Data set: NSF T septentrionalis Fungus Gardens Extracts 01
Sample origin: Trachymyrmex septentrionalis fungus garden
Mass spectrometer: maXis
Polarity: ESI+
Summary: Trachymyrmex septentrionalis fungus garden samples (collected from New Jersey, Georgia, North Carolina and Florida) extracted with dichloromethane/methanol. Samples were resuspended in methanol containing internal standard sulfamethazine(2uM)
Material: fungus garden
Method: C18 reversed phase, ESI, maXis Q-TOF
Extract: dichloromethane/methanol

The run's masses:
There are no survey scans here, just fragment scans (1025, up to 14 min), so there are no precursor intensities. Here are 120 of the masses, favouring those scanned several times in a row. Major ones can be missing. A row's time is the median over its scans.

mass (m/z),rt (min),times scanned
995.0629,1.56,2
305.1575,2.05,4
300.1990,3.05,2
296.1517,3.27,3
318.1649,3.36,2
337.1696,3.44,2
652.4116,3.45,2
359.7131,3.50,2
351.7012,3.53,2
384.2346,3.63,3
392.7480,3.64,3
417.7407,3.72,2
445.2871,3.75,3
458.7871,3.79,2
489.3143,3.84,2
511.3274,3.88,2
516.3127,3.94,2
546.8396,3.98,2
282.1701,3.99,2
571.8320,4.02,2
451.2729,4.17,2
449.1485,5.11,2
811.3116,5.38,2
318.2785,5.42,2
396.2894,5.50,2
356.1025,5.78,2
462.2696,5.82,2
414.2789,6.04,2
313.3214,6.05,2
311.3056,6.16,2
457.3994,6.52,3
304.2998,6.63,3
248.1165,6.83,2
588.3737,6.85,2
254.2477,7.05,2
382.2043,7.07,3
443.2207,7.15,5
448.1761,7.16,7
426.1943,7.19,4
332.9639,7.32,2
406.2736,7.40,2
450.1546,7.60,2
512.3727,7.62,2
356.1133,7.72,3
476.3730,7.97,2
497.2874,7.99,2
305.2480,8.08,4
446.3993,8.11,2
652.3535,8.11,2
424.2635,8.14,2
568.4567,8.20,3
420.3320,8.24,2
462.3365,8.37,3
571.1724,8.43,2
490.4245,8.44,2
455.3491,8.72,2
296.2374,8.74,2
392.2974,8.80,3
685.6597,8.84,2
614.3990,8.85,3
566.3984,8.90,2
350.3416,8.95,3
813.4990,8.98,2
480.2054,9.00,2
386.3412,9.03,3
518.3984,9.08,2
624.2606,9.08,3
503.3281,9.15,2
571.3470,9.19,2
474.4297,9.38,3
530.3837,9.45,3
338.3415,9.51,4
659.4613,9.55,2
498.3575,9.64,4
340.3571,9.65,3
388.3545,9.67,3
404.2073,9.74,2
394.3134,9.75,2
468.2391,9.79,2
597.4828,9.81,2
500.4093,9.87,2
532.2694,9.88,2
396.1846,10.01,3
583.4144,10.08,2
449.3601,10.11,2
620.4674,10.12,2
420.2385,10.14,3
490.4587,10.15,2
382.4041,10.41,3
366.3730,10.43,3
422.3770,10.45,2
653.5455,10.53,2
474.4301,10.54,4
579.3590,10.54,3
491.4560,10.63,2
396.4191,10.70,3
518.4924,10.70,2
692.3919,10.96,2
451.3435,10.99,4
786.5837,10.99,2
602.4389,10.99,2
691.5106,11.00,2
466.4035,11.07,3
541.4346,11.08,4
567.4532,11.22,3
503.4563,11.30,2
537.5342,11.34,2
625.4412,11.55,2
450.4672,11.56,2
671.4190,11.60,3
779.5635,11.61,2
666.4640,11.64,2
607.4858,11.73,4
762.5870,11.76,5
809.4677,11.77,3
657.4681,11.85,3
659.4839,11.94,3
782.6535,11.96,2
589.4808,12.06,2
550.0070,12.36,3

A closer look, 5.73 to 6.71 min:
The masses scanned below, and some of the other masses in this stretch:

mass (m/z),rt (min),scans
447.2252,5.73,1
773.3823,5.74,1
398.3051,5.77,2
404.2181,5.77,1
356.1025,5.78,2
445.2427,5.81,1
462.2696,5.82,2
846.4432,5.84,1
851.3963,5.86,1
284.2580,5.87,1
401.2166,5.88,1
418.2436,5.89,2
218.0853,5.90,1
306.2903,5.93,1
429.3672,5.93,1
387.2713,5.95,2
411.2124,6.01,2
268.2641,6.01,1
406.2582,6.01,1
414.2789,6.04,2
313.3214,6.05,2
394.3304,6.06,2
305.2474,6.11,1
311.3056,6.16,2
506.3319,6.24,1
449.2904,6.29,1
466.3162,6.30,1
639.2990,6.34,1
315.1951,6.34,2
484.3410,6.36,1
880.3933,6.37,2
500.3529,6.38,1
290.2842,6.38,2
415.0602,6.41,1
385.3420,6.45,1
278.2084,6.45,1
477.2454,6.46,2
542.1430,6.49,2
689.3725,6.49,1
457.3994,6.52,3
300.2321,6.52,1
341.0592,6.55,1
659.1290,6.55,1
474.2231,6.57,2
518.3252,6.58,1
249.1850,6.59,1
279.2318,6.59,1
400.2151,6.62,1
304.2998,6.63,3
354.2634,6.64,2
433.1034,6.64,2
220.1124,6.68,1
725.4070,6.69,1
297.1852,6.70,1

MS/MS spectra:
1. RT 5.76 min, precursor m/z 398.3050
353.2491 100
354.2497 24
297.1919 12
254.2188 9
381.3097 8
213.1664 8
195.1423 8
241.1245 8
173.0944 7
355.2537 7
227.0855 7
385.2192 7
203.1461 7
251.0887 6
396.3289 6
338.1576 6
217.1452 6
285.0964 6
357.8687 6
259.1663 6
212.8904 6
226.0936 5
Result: Ion formula probably C26H40NO2+.

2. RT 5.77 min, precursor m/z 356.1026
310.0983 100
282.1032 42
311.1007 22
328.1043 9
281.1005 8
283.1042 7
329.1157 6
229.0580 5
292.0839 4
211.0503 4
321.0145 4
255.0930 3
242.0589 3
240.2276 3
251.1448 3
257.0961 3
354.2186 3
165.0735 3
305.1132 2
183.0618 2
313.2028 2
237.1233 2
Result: Precursor loses CH2O2 to 310.0983, C2H2O3 to 282.1032. Tentatively Pityriacitrin B, O=C(O)c1cc2c([nH]c3ccccc32)c(C(=O)c2c[nH]c3ccccc23)n1 (C21H13N3O3, [M+H]+). A better scan would help confirm this.
Structure candidates for C21H13N3O3 [M+H]+, most likely first:
Pityriacitrin B, O=C(O)c1cc2c([nH]c3ccccc32)c(C(=O)c2c[nH]c3ccccc23)n1 (0.69)
something else (0.31)

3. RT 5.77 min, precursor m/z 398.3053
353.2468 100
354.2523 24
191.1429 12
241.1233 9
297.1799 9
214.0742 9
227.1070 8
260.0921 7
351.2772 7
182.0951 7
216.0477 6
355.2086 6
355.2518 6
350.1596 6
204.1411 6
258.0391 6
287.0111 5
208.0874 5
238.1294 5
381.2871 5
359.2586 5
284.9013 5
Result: Precursor loses C2H7N to 353.2468. Ion formula probably C26H40NO2+.

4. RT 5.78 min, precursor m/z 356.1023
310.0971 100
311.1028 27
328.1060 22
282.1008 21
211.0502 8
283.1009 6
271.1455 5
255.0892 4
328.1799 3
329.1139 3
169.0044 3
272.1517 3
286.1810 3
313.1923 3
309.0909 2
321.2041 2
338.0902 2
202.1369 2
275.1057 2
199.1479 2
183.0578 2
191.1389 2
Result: Precursor loses CH2O2 to 310.0971. Tentatively Pityriacitrin B, O=C(O)c1cc2c([nH]c3ccccc32)c(C(=O)c2c[nH]c3ccccc23)n1 (C21H13N3O3, [M+H]+). A better scan would help confirm this.
Structure candidates for C21H13N3O3 [M+H]+, most likely first:
Pityriacitrin B, O=C(O)c1cc2c([nH]c3ccccc32)c(C(=O)c2c[nH]c3ccccc23)n1 (0.69)
something else (0.31)

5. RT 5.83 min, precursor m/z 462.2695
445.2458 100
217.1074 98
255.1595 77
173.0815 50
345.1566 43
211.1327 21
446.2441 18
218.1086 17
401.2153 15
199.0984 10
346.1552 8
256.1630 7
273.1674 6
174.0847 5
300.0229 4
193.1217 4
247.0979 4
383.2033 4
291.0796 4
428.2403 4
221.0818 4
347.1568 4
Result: Likely formula C22H36O9 ([M+NH4]+, ion C22H40NO9+). Likely class: Carboxylic acids and derivatives.

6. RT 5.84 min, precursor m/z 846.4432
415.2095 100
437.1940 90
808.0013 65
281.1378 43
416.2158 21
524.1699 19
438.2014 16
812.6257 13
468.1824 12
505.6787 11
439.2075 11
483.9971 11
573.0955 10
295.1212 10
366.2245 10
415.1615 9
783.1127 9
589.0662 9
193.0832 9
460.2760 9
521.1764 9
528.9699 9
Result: Ion formula probably C48H64NO12+. Another ion of the same compound would help confirm this.

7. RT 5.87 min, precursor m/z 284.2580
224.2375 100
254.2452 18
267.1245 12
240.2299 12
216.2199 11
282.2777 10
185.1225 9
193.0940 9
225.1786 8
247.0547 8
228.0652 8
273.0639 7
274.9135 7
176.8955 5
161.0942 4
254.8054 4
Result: Ion formula C17H34NO2+; adduct and structure open.

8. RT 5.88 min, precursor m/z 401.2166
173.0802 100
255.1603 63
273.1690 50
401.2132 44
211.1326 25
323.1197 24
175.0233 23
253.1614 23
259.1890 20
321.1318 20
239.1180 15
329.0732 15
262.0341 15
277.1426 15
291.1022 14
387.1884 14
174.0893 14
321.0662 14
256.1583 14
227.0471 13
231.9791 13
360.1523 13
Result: Ion formula probably C20H33O8+.

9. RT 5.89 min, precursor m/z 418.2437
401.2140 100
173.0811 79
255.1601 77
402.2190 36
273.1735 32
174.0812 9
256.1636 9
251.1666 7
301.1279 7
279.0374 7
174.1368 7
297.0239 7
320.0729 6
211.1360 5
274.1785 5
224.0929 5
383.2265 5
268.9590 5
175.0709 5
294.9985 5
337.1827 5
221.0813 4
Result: Ion formula probably C20H36NO8+. A better scan would help confirm this.

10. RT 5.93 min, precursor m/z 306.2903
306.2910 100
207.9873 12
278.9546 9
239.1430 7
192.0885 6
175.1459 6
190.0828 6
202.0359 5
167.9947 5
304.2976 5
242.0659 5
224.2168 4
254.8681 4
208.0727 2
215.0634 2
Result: Ion formula C19H36N3+; adduct and structure open. A better scan would help confirm this.

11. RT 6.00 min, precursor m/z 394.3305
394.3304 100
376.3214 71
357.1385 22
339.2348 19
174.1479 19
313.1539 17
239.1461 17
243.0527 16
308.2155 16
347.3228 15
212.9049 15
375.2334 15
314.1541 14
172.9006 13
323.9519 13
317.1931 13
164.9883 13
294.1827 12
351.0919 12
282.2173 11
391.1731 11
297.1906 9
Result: Ion formula probably C24H44NO3+. Much of the strong signal is not assigned to this ion.

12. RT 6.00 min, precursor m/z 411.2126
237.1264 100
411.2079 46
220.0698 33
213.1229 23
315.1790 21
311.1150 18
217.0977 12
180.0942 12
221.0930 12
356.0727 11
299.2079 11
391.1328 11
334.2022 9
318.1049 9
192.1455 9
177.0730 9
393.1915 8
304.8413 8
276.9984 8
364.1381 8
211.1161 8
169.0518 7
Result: No formula scored well. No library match.

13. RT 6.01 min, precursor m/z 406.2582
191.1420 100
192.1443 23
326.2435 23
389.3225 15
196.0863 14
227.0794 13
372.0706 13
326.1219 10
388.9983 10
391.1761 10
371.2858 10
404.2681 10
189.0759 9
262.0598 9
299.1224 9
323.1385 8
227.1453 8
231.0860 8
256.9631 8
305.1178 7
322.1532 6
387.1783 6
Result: Formula candidates: C23H36NO5+, score 0.12. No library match.

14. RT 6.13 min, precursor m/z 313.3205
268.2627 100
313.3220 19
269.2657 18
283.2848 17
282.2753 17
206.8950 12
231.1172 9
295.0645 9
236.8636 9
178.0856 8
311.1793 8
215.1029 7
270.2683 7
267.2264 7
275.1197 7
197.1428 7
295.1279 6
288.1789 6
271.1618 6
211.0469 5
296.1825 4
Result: Precursor loses C2H7N to 268.2627. Ion formula probably C19H41N2O+. A better scan would help confirm this.
Structure candidates for C19H40N2O [M+H]+, most likely first:
N-[3-(dimethylamino)propyl]tetradecanamide, CCCCCCCCCCCCCC(=O)NCCCN(C)C (0.33)
N-[2-(dimethylamino)ethyl]pentadecanamide, CCCCCCCCCCCCCCC(=O)NCCN(C)C (0.08)
something else (0.59)

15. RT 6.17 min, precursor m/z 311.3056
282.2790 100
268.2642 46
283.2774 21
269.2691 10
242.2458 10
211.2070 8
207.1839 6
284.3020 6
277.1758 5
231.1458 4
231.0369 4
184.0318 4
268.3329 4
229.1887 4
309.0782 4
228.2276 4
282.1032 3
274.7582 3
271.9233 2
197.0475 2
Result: Ion formula C19H39N2O+; adduct and structure open. Another ion of the same compound would help confirm this.

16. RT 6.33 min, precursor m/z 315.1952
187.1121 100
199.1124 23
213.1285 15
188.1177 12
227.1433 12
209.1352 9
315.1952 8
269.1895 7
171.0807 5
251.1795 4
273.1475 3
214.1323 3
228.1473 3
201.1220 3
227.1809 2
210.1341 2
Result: Neutral formula C20H26O3 ([M+H]+); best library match 1,4a-dimethyl-9-oxo-7-propan-2-yl-3,4,10,10a-tetrahydro-2H-phenanthrene-1-carboxylic acid, SMILES CC(C)c1ccc2c(c1)C(=O)CC1C(C)(C(=O)O)CCCC21C. Stereochemistry is not determined. Class: Lipids and lipid-like molecules / Prenol lipids.

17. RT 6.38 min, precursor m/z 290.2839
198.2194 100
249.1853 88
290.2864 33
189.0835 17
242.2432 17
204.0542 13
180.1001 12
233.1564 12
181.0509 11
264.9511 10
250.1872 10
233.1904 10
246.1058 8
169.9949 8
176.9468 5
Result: Ion formula C20H36N+; adduct and structure open. A better scan would help confirm this. Much of the strong signal is not assigned to this ion.

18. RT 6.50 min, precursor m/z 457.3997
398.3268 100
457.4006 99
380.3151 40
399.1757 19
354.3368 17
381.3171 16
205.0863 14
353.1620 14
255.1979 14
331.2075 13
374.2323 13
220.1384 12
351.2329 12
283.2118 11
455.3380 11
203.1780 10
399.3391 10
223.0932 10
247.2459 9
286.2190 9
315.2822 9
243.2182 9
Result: Precursor loses C3H9N to 398.3268. Formula candidates: C26H53N2O4+, score 0.19. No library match.

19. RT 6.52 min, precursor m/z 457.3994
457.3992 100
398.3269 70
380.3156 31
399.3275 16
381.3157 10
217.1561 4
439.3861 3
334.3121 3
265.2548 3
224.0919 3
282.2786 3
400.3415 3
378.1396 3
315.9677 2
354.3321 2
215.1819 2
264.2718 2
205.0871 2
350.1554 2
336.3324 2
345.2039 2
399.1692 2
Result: Precursor loses C3H9N to 398.3269. Formula candidates: C26H53N2O4+, score 0.69. If right, neutral C26H52N2O4, [M+H]+. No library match.

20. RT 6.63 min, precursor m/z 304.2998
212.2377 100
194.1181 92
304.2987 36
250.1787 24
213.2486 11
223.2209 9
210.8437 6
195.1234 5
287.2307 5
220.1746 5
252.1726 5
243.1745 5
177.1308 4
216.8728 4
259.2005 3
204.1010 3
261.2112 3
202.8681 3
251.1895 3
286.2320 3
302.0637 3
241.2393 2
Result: Ion formula C21H38N+; adduct and structure open. A better scan would help confirm this.

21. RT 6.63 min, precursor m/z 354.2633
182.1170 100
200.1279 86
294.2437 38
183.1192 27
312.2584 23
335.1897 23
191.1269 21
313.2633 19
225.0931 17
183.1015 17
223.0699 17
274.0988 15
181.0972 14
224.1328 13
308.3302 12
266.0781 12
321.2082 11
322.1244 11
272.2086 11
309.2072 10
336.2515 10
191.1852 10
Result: Ion formula C20H36NO4+; adduct and structure open.

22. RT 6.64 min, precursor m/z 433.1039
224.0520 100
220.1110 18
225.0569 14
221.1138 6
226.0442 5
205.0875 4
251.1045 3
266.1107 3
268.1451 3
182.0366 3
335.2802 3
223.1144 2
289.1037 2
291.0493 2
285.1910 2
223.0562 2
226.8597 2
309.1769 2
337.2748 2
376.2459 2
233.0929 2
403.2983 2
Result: Ion formula probably C24H21N2O2S2+.
Structure candidates for C24H20N2O2S2 [M+H]+, most likely first:
COc1ccc(N2C(=O)C(=Cc3ccc(N(C)c4ccccc4)cc3)SC2=S)cc1 (0.38)
something else (0.62)

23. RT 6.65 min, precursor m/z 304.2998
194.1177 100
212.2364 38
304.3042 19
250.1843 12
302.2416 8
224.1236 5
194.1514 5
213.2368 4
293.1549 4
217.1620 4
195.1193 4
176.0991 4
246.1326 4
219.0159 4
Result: Ion formula C21H38N+; adduct and structure open. A better scan would help confirm this. Much of the strong signal is not assigned to this ion.

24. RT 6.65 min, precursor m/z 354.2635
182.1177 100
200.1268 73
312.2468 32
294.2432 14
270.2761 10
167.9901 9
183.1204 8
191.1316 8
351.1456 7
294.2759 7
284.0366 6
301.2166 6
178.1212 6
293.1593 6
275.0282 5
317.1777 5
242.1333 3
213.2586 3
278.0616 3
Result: Precursor loses C2H4O2 to 294.2432. Ion formula probably C20H36NO4+. A better scan would help confirm this.

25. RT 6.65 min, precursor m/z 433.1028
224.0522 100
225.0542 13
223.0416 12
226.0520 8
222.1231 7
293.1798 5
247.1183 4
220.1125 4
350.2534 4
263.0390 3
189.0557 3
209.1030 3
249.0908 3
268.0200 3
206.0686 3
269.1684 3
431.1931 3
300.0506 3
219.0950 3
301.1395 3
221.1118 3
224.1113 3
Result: No formula scored well. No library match.

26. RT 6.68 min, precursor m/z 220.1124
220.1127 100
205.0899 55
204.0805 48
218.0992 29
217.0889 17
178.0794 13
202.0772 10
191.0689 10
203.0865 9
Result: Precursor loses NH3 to 203.0865. Ion formula probably C16H14N+. A better scan would help confirm this.

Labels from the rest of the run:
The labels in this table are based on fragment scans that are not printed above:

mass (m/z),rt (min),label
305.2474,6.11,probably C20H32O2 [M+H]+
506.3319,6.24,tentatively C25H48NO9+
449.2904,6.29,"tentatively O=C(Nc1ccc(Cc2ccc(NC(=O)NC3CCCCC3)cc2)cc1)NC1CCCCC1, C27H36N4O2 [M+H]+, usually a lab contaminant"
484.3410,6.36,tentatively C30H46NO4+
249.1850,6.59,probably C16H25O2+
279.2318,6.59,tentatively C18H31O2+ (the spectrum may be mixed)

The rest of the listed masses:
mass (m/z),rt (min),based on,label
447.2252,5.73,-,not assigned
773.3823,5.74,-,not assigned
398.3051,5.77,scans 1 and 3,tentatively C26H40NO2+
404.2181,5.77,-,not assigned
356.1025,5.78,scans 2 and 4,"tentatively Pityriacitrin B, C21H13N3O3 [M+H]+"
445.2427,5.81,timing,probably [M+H]+ of the molecule that gives 462.2696 (C22H36O9)
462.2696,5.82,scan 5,probably C22H36O9 [M+NH4]+
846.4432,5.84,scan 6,tentatively C48H64NO12+
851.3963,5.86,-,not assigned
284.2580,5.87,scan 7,C17H34NO2+
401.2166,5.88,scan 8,tentatively C20H33O8+
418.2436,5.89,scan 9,tentatively C20H36NO8+
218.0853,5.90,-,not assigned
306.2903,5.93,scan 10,probably C19H36N3+
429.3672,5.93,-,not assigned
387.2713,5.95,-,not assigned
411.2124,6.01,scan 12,not assigned
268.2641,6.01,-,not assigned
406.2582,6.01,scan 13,not assigned
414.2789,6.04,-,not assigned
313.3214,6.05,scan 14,tentatively C19H41N2O+
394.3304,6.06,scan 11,tentatively C24H44NO3+ (the spectrum may be mixed)
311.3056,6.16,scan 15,probably C19H39N2O+
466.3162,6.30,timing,"probably [M+NH4]+ of the molecule that gives 449.2904 (C27H36N4O2), usually a lab contaminant"
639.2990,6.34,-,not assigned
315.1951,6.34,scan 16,"putatively 1,4a-dimethyl-9-oxo-7-propan-2-yl-3,4,10,10a-tetrahydro-2H-phenanthrene-1-carboxylic acid, C20H26O3 [M+H]+"
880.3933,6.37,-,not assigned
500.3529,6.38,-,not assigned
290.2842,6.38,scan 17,probably C20H36N+ (the spectrum may be mixed)
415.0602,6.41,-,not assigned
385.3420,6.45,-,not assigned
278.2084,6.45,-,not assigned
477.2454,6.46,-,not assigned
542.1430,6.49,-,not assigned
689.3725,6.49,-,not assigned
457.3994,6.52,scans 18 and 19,not assigned
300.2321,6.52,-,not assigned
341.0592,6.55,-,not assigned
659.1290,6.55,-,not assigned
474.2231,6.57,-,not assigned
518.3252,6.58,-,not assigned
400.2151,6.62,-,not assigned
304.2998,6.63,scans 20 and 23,probably C21H38N+
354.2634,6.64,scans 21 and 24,C20H36NO4+
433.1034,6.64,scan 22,tentatively C24H21N2O2S2+
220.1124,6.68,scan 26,tentatively C16H14N+
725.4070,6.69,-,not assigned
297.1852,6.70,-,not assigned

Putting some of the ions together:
- At 5.82 min, 2 masses probably come from one molecule, C22H36O9: 462.2696 [M+NH4]+ and 445.2427 [M+H]+.
- At 6.29 min, 2 masses probably come from one molecule, tentatively O=C(Nc1ccc(Cc2ccc(NC(=O)NC3CCCCC3)cc2)cc1)NC1CCCCC1 (C27H36N4O2), usually a lab contaminant: 449.2904 [M+H]+ and 466.3162 [M+NH4]+.